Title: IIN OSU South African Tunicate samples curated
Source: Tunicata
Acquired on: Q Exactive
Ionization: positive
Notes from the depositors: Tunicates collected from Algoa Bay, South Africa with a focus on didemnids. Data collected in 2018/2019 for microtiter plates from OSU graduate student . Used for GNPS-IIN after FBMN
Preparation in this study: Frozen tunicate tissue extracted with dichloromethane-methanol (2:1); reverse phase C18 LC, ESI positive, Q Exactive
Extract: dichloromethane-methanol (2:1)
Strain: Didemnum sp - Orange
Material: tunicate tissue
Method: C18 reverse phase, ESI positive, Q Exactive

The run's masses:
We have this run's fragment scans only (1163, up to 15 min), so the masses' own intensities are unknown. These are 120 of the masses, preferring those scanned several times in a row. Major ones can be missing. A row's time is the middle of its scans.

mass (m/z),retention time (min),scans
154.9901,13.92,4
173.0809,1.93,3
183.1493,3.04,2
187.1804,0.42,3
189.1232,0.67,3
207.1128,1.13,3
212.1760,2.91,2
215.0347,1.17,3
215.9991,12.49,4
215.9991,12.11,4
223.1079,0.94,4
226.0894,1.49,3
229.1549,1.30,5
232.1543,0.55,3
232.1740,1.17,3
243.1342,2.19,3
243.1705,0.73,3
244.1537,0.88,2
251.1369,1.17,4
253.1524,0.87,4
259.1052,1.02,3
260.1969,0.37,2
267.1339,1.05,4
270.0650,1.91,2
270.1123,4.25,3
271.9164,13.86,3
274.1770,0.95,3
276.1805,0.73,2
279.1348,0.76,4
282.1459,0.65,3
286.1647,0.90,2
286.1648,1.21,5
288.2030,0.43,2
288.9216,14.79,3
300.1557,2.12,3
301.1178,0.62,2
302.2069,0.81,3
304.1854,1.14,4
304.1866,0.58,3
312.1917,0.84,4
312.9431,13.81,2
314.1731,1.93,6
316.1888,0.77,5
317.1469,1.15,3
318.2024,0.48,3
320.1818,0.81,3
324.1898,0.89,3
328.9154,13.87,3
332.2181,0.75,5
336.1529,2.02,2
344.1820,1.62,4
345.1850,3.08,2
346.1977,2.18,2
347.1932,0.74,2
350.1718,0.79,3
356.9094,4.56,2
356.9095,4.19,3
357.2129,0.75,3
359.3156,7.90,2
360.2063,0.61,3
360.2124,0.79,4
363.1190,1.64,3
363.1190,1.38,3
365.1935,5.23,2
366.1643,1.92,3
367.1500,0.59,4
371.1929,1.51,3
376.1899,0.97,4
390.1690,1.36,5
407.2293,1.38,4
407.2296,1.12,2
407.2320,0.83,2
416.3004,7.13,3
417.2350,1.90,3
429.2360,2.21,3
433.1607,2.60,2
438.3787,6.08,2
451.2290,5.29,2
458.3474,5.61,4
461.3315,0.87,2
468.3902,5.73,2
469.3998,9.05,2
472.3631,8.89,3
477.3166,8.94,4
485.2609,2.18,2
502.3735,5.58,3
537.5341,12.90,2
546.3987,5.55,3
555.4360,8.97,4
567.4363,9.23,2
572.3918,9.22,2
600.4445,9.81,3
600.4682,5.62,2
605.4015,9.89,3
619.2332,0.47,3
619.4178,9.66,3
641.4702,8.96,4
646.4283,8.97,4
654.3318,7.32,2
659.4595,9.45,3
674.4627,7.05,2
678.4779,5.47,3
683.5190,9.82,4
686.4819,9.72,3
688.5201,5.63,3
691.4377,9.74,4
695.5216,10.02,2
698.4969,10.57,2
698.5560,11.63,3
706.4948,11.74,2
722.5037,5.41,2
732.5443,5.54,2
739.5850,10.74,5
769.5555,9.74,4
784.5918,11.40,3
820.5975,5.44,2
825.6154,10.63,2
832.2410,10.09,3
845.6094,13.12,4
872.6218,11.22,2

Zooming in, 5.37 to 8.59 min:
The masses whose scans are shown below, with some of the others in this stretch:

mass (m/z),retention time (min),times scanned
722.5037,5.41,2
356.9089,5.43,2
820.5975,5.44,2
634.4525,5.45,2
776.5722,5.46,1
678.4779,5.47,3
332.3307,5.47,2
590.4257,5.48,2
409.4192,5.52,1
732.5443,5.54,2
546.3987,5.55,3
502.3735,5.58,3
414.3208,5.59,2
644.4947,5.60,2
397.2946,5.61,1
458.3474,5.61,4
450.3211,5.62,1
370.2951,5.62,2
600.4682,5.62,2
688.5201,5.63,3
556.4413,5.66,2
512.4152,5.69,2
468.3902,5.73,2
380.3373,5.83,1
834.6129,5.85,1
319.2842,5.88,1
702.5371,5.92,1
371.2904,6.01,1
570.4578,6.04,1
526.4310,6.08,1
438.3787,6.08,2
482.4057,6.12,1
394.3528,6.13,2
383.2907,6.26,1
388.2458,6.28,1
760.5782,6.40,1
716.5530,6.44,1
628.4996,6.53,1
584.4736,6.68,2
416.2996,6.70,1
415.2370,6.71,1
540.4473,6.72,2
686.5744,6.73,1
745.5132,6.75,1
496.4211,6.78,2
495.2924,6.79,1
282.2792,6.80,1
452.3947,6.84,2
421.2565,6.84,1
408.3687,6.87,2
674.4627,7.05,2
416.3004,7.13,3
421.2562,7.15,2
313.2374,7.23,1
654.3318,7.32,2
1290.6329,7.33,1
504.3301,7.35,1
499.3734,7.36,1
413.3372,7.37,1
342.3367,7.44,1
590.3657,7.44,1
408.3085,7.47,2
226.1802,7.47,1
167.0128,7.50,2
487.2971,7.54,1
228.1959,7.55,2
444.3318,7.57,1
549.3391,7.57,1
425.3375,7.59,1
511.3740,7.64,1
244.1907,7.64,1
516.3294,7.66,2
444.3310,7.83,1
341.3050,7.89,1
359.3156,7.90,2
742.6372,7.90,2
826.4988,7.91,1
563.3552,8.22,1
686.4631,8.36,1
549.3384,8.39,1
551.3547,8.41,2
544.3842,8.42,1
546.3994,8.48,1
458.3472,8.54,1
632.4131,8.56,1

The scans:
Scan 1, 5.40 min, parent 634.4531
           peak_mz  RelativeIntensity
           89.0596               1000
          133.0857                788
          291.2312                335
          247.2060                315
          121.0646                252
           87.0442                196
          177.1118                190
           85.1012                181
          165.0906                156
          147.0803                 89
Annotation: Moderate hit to Nonoxynol-9, CCCCCCCCCc1ccc(OCCOCCOCCOCCOCCOCCOCCOCCOCCO)cc1; C33H60O10 as [M+NH4]+. The formula is firmer than the structure.

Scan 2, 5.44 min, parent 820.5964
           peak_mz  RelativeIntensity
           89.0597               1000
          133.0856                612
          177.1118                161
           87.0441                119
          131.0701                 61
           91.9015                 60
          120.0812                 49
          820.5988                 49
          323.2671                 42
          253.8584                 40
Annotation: Tentatively CCCCCCCCCCCCOCCOCCOCCOCCOCCOCCOCCOCCOCCOCCOCCOCCOCCOCCO or a related isomer (C40H82O15, [M+NH4]+).

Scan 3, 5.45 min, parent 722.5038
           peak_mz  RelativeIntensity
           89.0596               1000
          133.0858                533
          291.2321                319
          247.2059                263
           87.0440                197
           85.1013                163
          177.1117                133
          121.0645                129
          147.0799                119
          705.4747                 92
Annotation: Tentatively CCCCCCCCCc1ccc(OCCOCCOCCOCCOCCOCCOCCOCCOCCOCCOCCO)cc1 or a related isomer (C37H68O12, [M+NH4]+). Class: Phenol ethers.
Possible structures for C37H68O12 [M+NH4]+ (probability):
- CCCCCCCCCc1ccc(OCCOCCOCCOCCOCCOCCOCCOCCOCCOCCOCCO)cc1 0.37
- CCCCCCC(C)(C)c1ccc(OCCOCCOCCOCCOCCOCCOCCOCCOCCOCCOCCO)cc1 0.11
- CCC(C)CCC(CC)c1ccc(OCCOCCOCCOCCOCCOCCOCCOCCOCCOCCOCCO)cc1 0.06
- not listed 0.46

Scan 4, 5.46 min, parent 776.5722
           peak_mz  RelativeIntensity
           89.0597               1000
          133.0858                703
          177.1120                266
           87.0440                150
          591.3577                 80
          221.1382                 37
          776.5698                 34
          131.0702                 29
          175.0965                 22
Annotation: Tentative composition C38H82NO14+.
Possible structures for C38H78O14 [M+NH4]+ (probability):
- CCCCCCCCCCCCOCCOCCOCCOCCOCCOCCOCCOCCOCCOCCOCCOCCOCCO 0.42
- not listed 0.58

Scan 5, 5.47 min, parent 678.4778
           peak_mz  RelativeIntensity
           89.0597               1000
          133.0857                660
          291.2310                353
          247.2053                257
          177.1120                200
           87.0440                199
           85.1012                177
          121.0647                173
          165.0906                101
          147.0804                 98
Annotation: Tentatively CCCCCCCCCc1ccc(OCCOCCOCCOCCOCCOCCOCCOCCOCCOCCO)cc1 or a related isomer (C35H64O11, [M+NH4]+).
Possible structures for C35H64O11 [M+NH4]+ (probability):
- CCCCCCCCCc1ccc(OCCOCCOCCOCCOCCOCCOCCOCCOCCOCCO)cc1 0.18
- CCCCCCC(C)(C)c1ccc(OCCOCCOCCOCCOCCOCCOCCOCCOCCOCCO)cc1 0.14
- CC(C)CC(C)CC(C)c1ccc(OCCOCCOCCOCCOCCOCCOCCOCCOCCOCCO)cc1 0.06
- not listed 0.62

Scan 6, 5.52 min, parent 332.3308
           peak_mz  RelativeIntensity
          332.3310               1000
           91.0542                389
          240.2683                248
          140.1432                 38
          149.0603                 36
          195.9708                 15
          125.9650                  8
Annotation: Benzyl-dimethyl-tetradecylammonium, CCCCCCCCCCCCCC[N+](C)(C)Cc1ccccc1 or a close isomer (C23H42N, [M]+). Class: Benzene and substituted derivatives.

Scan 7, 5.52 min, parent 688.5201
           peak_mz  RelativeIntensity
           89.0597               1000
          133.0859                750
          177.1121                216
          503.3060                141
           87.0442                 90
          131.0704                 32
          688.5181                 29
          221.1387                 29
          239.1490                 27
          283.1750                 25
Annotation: C34H74NO12+; most likely C34H70O12 as [M+NH4]+. No structure assigned. Class: Organooxygen compounds.
Possible structures for C34H70O12 [M+NH4]+ (probability):
- CCCCCCCCCCCCOCCOCCOCCOCCOCCOCCOCCOCCOCCOCCOCCO 0.36
- CCCCCCCCCCC(C)OCCOCCOCCOCCOCCOCCOCCOCCOCCOCCOCCO (in silico) 0.04
- not listed 0.60

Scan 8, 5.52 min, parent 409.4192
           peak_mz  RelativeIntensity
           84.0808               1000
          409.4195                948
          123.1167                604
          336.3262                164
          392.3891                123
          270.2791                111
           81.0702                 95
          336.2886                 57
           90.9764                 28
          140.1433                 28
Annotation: Small ions: 123.1167 C9H15+, 84.0808 C5H10N+, 81.0702 C6H9+.

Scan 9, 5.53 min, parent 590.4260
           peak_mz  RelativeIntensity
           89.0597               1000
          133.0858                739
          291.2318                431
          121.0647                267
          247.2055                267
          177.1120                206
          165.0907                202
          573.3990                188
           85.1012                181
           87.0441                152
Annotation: Neutral losses: NH3 to 573.3990. Tentatively CCCCCCCCCc1ccc(OCCOCCOCCOCCOCCOCCOCCOCCO)cc1 or a related isomer (C31H56O9, [M+NH4]+).
Possible structures for C31H56O9 [M+NH4]+ (probability):
- CCCCCCCCCc1ccc(OCCOCCOCCOCCOCCOCCOCCOCCO)cc1 0.30
- CCCCCCC(C)(C)c1ccc(OCCOCCOCCOCCOCCOCCOCCOCCO)cc1 0.20
- not listed 0.50

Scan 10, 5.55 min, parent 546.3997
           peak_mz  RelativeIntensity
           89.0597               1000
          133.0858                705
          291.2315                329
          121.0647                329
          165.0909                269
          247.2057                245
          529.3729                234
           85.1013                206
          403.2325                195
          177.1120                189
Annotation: Neutral losses: NH3 to 529.3729. Tentatively CCCCCCCCCc1ccc(OCCOCCOCCOCCOCCOCCOCCO)cc1 or a related isomer (C29H52O8, [M+NH4]+).
Possible structures for C29H52O8 [M+NH4]+ (probability):
- CCCCCCCCCc1ccc(OCCOCCOCCOCCOCCOCCOCCO)cc1 0.22
- CCCCCCC(C)(C)c1ccc(OCCOCCOCCOCCOCCOCCOCCO)cc1 0.18
- not listed 0.60

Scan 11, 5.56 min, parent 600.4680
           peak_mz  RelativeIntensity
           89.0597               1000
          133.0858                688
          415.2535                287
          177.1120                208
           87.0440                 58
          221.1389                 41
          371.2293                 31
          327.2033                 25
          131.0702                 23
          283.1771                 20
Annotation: [M+NH4]+ of C30H62O10; probably Polidocanol, CCCCCCCCCCCCOCCOCCOCCOCCOCCOCCOCCOCCOCCO or a near isomer.

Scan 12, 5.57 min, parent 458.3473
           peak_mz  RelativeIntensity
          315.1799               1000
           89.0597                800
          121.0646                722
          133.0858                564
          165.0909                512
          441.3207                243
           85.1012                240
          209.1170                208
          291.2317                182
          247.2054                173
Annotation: Neutral losses: NH3 to 441.3207. C25H48NO6+; most likely C25H44O6 as [M+NH4]+. No structure assigned. Class: Benzene and substituted derivatives.
Possible structures for C25H44O6 [M+NH4]+ (probability):
- CCCCCCC(C)(C)c1ccc(OCCOCCOCCOCCOCCO)cc1 0.28
- CCCCCCCCCc1ccc(OCCOCCOCCOCCOCCO)cc1 0.14
- not listed 0.58

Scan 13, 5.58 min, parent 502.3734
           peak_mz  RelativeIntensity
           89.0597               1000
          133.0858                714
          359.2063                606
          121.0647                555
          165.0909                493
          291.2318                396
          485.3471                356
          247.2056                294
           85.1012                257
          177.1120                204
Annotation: Neutral losses: NH3 to 485.3471. C27H52NO7+; most likely C27H48O7 as [M+NH4]+. No structure assigned. Class: Benzene and substituted derivatives.
Possible structures for C27H48O7 [M+NH4]+ (probability):
- CCCCCCC(C)(C)c1ccc(OCCOCCOCCOCCOCCOCCO)cc1 0.21
- CCCCCCCCCc1ccc(OCCOCCOCCOCCOCCOCCO)cc1 0.14
- not listed 0.65

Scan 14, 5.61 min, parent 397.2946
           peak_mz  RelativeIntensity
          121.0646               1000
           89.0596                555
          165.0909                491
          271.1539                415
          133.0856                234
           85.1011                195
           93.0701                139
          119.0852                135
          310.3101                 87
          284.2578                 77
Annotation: C23H41O5+; most likely C23H40O5 as [M+H]+. No structure assigned.
Possible structures for C23H40O5 [M+H]+ (probability):
- CCCCCCC(C)(C)c1ccc(OCCOCCOCCOCCO)cc1 0.25
- nonoxynol 4, CCCCCCCCCc1ccc(OCCOCCOCCOCCO)cc1 0.19
- not listed 0.56

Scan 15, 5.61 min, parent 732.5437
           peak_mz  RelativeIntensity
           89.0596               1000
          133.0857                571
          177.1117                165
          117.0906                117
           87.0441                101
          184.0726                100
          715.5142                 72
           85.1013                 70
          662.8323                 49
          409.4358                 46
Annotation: Tentatively CCCCCCCCCCCCOCCOCCOCCOCCOCCOCCOCCOCCOCCOCCOCCOCCO or a related isomer (C36H74O13, [M+NH4]+). Class: Organooxygen compounds.

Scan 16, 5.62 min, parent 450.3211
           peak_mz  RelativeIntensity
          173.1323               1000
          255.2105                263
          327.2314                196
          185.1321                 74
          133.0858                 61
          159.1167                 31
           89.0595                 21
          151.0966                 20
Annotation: Likely CC(C)c1ccc2c(c1)CCC1C(C)(C(=O)OCCOCCOCCO)CCCC21C (C26H40O5, [M+NH4]+).
Possible structures for C26H40O5 [M+NH4]+ (probability):
- CC(C)c1ccc2c(c1)CCC1C(C)(C(=O)OCCOCCOCCO)CCCC21C 0.75
- not listed 0.25

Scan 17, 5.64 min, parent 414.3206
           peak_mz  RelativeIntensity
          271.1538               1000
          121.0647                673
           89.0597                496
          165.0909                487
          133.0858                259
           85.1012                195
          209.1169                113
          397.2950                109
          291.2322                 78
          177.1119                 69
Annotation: Comes out with scan 14, and the two masses fit one molecule, C23H40O5, as [M+H]+ there and [M+NH4]+ here. The ion is then C23H44NO5+.

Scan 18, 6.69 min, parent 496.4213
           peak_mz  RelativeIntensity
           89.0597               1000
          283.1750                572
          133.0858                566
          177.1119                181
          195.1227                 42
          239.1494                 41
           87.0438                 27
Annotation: C26H58NO7+; most likely C26H54O7 as [M+NH4]+. No structure assigned.

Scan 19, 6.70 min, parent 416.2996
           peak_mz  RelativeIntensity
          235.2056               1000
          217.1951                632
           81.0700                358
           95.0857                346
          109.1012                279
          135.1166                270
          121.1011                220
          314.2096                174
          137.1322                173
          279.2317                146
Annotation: C22H42NO6+; most likely C22H38O6 as [M+NH4]+. No structure assigned.

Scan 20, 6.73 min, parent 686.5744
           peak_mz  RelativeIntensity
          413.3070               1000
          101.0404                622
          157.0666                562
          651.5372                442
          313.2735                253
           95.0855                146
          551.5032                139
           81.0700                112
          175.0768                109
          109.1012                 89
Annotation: diacylglycerol; DG 16:0_24:6; C43H72O5; [M+NH4]+.

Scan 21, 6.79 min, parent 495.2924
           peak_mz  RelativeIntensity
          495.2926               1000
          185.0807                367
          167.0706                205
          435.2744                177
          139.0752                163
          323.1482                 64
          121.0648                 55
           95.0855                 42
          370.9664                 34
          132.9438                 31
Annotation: C25H44NaO8+; most likely C25H44O8 as [M+Na]+. No structure assigned.

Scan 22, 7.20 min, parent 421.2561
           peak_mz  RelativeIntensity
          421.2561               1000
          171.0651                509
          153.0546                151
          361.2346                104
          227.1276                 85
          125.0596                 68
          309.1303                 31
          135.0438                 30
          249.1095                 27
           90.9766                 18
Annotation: Neutral losses: C2H4O2 to 361.2346. C22H38NaO6+; most likely C22H38O6 as [M+Na]+. No structure assigned.

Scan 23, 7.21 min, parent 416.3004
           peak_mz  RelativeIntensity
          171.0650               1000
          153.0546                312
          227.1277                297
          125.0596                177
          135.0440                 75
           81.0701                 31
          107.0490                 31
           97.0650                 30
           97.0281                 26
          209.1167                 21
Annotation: Appears at about the same time as scan 22, and together they fit one molecule, C22H38O6, as [M+Na]+ there and [M+NH4]+ here. That would make the ion C22H42NO6+.

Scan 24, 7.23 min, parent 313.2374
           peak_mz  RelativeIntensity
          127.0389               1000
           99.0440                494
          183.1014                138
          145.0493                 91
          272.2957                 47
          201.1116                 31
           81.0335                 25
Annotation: C18H33O4+; most likely C18H32O4 as [M+H]+. No structure assigned. Class: Fatty Acyls.

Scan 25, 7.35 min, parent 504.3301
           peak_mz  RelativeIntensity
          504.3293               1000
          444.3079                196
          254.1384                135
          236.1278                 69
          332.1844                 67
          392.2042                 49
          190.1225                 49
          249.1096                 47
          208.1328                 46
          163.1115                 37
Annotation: Neutral losses: C2H4O2 to 444.3079. Tentative composition C27H47NNaO6+.

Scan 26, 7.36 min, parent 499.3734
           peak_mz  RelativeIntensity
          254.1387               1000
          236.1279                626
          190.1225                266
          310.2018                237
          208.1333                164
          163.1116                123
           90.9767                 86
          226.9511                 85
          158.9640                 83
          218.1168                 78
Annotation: Tentative composition C27H51N2O6+.

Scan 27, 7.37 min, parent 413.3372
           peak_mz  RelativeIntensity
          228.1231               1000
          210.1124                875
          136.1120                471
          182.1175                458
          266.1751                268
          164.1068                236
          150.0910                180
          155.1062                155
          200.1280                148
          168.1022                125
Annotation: Tentative composition C23H45N2O4+.

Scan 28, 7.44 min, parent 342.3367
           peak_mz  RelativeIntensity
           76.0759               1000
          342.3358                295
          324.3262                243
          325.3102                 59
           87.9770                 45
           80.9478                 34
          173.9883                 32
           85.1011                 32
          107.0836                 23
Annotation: Neutral losses: H2O to 324.3262. Tentatively N-(2-hydroxypropyl)octadecanamide, CCCCCCCCCCCCCCCCCC(=O)NCC(C)O or a related isomer (C21H43NO2, [M+H]+). Class: Fatty Acyls.

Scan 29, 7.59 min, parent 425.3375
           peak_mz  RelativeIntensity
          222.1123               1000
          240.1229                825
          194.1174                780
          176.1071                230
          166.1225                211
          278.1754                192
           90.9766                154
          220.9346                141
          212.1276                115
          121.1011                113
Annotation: C24H45N2O4+; most likely C24H41NO4 as [M+NH4]+. No structure assigned.

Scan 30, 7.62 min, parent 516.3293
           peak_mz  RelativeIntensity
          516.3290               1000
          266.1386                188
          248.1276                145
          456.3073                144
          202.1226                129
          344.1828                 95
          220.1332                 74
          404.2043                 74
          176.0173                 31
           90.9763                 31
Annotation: Neutral losses: C2H4O2 to 456.3073. Ranked ion formulas (unconfirmed): C28H47NNaO6+ 0.10.

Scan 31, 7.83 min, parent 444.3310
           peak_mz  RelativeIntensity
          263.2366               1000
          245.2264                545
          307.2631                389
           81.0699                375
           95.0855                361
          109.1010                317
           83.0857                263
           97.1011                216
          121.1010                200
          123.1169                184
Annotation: C24H46NO6+; most likely C24H42O6 as [M+NH4]+. No structure assigned.

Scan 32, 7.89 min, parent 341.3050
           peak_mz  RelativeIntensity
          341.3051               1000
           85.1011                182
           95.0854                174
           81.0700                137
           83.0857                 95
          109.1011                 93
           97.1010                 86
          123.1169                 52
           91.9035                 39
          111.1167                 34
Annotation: A weak lead: MG 18:0, C21H42O4, [M+H-H2O]+.

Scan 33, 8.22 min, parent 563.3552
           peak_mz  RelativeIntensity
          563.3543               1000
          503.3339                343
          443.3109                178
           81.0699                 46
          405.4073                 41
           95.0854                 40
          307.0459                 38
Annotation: Neutral losses: C2H4O2 to 503.3339. Tentative composition C30H52NaO8+.

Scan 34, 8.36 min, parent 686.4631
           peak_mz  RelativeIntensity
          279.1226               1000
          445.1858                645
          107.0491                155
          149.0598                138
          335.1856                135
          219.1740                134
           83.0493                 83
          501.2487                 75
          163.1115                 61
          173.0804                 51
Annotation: C40H64NO8+; most likely C40H60O8 as [M+NH4]+. No structure assigned.
Possible structures for C40H60O8 [M+NH4]+ (probability):
- CC(C)(C)c1cc(CCC(=O)OCC2(COC(=O)CCc3cc(C(C)(C)C)c(O)c(C(C)(C)C)c3)COCOC2)cc(C(C)(C)C)c1O (in silico) 0.19
- CC(COC=O)(COC(=O)CCc1cc(C(C)(C)C)c(O)c(C(C)(C)C)c1)COC(=O)CCc1cc(C(C)(C)C)c(O)c(C(C)(C)C)c1 0.05
- not listed 0.76

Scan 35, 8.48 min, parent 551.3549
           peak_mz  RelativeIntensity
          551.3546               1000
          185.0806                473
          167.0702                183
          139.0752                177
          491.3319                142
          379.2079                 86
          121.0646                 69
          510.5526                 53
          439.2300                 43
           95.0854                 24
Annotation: Neutral losses: C2H4O2 to 491.3319. C29H52NaO8+; most likely C29H52O8 as [M+Na]+. No structure assigned.

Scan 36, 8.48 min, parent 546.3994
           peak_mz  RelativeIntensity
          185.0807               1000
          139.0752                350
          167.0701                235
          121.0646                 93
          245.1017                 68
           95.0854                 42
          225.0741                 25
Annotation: Elutes with scan 35, and the two masses fit one molecule, C29H52O8, as [M+Na]+ there and [M+NH4]+ here. So this ion is probably C29H56NO8+.

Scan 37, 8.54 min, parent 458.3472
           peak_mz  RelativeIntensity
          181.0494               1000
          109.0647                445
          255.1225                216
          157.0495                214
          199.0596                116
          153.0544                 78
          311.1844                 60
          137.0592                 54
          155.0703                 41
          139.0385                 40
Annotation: The ion is C25H48NO6+.

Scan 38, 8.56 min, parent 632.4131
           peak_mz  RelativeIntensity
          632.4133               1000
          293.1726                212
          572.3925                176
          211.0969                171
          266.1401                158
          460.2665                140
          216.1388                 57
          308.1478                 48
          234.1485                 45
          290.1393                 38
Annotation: Neutral losses: C2H4O2 to 572.3925. Ranked ion formulas (unconfirmed): C34H59NNaO8+ 0.09.

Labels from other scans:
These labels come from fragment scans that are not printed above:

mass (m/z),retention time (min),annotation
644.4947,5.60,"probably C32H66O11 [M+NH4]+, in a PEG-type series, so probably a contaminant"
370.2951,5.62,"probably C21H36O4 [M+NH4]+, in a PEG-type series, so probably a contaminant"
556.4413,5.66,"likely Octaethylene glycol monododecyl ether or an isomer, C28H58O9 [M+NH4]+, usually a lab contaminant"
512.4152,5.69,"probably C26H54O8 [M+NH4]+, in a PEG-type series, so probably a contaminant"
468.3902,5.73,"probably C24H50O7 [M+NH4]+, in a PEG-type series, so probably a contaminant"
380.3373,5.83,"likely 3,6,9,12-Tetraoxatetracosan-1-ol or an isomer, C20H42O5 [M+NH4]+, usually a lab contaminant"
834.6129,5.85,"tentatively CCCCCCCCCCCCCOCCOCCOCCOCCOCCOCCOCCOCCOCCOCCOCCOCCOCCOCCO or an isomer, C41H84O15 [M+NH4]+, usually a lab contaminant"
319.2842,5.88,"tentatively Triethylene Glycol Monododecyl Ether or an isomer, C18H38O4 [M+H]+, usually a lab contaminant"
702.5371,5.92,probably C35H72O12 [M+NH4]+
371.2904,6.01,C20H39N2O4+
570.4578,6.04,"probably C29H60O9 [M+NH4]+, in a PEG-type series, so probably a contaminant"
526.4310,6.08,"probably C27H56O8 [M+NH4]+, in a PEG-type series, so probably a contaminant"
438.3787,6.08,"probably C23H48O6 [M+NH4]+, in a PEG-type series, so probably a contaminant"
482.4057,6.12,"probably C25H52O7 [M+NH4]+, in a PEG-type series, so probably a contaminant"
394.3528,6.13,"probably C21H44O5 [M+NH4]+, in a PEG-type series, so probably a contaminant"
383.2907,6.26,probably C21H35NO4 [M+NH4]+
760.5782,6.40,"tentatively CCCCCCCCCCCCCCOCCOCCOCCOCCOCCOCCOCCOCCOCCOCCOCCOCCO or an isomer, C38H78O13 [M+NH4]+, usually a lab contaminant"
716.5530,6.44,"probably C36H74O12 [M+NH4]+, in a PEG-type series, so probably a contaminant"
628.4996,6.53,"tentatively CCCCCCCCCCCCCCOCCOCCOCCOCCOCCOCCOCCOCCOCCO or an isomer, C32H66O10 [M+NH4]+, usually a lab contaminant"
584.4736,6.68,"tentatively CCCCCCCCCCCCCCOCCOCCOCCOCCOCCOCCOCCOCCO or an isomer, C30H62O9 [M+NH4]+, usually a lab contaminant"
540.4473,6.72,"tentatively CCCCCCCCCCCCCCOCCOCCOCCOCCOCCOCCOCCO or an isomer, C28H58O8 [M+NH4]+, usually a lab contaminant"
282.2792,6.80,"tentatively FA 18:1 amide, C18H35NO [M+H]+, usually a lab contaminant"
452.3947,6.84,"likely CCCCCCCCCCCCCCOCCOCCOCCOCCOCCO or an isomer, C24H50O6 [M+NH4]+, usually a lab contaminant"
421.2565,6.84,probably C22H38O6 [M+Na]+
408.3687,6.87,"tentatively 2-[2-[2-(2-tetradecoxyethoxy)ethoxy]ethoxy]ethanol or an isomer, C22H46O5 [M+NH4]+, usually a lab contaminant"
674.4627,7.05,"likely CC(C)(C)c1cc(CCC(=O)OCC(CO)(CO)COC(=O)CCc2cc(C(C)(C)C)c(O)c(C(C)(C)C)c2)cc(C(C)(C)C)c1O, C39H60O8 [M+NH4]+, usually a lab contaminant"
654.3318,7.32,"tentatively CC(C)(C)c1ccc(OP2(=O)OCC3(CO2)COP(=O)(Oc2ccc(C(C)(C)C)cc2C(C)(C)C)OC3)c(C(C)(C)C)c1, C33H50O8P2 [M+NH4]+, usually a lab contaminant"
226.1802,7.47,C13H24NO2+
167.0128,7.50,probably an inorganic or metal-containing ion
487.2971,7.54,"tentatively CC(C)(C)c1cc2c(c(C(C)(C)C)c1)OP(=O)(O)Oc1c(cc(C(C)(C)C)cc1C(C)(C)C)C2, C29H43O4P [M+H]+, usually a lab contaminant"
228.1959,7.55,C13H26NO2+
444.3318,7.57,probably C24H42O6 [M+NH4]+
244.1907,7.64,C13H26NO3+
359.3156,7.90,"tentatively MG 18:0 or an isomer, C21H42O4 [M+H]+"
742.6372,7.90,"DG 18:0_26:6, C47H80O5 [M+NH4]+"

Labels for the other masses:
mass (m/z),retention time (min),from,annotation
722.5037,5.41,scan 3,"tentatively CCCCCCCCCc1ccc(OCCOCCOCCOCCOCCOCCOCCOCCOCCOCCOCCO)cc1 or an isomer, C37H68O12 [M+NH4]+, usually a lab contaminant"
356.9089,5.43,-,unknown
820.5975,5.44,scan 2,"tentatively CCCCCCCCCCCCOCCOCCOCCOCCOCCOCCOCCOCCOCCOCCOCCOCCOCCOCCO or an isomer, C40H82O15 [M+NH4]+, usually a lab contaminant"
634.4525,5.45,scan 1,"tentatively Nonoxynol-9 or an isomer, C33H60O10 [M+NH4]+, usually a lab contaminant"
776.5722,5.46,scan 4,"tentatively C38H82NO14+, in a PEG-type series, so probably a contaminant"
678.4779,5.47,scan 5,"tentatively CCCCCCCCCc1ccc(OCCOCCOCCOCCOCCOCCOCCOCCOCCOCCO)cc1 or an isomer, C35H64O11 [M+NH4]+, usually a lab contaminant"
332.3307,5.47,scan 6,"Benzyl-dimethyl-tetradecylammonium or an isomer, C23H42N [M]+, usually a lab contaminant"
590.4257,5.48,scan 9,"tentatively CCCCCCCCCc1ccc(OCCOCCOCCOCCOCCOCCOCCOCCO)cc1 or an isomer, C31H56O9 [M+NH4]+, usually a lab contaminant"
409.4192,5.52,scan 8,unknown
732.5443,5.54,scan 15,"tentatively CCCCCCCCCCCCOCCOCCOCCOCCOCCOCCOCCOCCOCCOCCOCCOCCO or an isomer, C36H74O13 [M+NH4]+, usually a lab contaminant"
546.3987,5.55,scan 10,"tentatively CCCCCCCCCc1ccc(OCCOCCOCCOCCOCCOCCOCCO)cc1 or an isomer, C29H52O8 [M+NH4]+, usually a lab contaminant"
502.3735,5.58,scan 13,"probably C27H48O7 [M+NH4]+, in a PEG-type series, so probably a contaminant"
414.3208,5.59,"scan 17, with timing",probably [M+NH4]+ of the molecule that gives 397.2946 (C23H40O5)
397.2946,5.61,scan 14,probably C23H40O5 [M+H]+
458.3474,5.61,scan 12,"probably C25H44O6 [M+NH4]+, in a PEG-type series, so probably a contaminant"
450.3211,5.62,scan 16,"likely CC(C)c1ccc2c(c1)CCC1C(C)(C(=O)OCCOCCOCCO)CCCC21C, C26H40O5 [M+NH4]+, usually a lab contaminant"
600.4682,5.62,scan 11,"likely Polidocanol or an isomer, C30H62O10 [M+NH4]+, usually a lab contaminant"
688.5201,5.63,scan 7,"probably C34H70O12 [M+NH4]+, in a PEG-type series, so probably a contaminant"
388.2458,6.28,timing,probably [M+Na]+ of the molecule that gives 383.2907 (C21H35NO4)
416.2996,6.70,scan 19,probably C22H38O6 [M+NH4]+
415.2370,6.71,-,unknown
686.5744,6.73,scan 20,"DG 16:0_24:6, C43H72O5 [M+NH4]+"
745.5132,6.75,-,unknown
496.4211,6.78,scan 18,"probably C26H54O7 [M+NH4]+, in a PEG-type series, so probably a contaminant"
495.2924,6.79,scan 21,probably C25H44O8 [M+Na]+
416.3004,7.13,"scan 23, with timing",probably [M+NH4]+ of the molecule that gives 421.2562 (C22H38O6)
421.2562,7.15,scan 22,probably C22H38O6 [M+Na]+
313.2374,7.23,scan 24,probably C18H32O4 [M+H]+
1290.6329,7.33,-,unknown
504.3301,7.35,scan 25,tentatively C27H47NNaO6+
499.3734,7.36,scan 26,tentatively C27H51N2O6+
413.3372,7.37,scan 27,tentatively C23H45N2O4+
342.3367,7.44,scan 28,"tentatively N-(2-hydroxypropyl)octadecanamide or an isomer, C21H43NO2 [M+H]+"
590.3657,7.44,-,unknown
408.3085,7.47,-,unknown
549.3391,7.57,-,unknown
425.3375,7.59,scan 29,probably C24H41NO4 [M+NH4]+
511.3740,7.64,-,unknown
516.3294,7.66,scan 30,unknown
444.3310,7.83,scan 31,probably C24H42O6 [M+NH4]+
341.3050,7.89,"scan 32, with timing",probably [M+H-H2O]+ of the molecule that gives 359.3156 (tentatively MG 18:0 or an isomer)
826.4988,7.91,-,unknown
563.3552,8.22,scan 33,tentatively C30H52NaO8+
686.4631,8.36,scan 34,probably C40H60O8 [M+NH4]+
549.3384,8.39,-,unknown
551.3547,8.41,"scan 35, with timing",probably [M+Na]+ of the molecule that gives 546.3994 (C29H52O8)
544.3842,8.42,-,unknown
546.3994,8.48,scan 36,probably C29H52O8 [M+NH4]+
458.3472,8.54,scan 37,C25H48NO6+
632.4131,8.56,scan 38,unknown

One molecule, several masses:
- At 5.61 min, 2 masses probably come from one molecule, C23H40O5: 397.2946 [M+H]+ and 414.3208 [M+NH4]+.
- At 6.26 min, 2 masses probably come from one molecule, C21H35NO4: 383.2907 [M+NH4]+ and 388.2458 [M+Na]+.
- At 7.15 min, 2 masses probably come from one molecule, C22H38O6: 421.2562 [M+Na]+ and 416.3004 [M+NH4]+.
- At 7.90 min, 2 masses probably come from one molecule, tentatively MG 18:0 or an isomer (C21H42O4): 359.3156 [M+H]+ and 341.3050 [M+H-H2O]+.
- At 8.48 min, 2 masses probably come from one molecule, C29H52O8: 546.3994 [M+NH4]+ and 551.3547 [M+Na]+.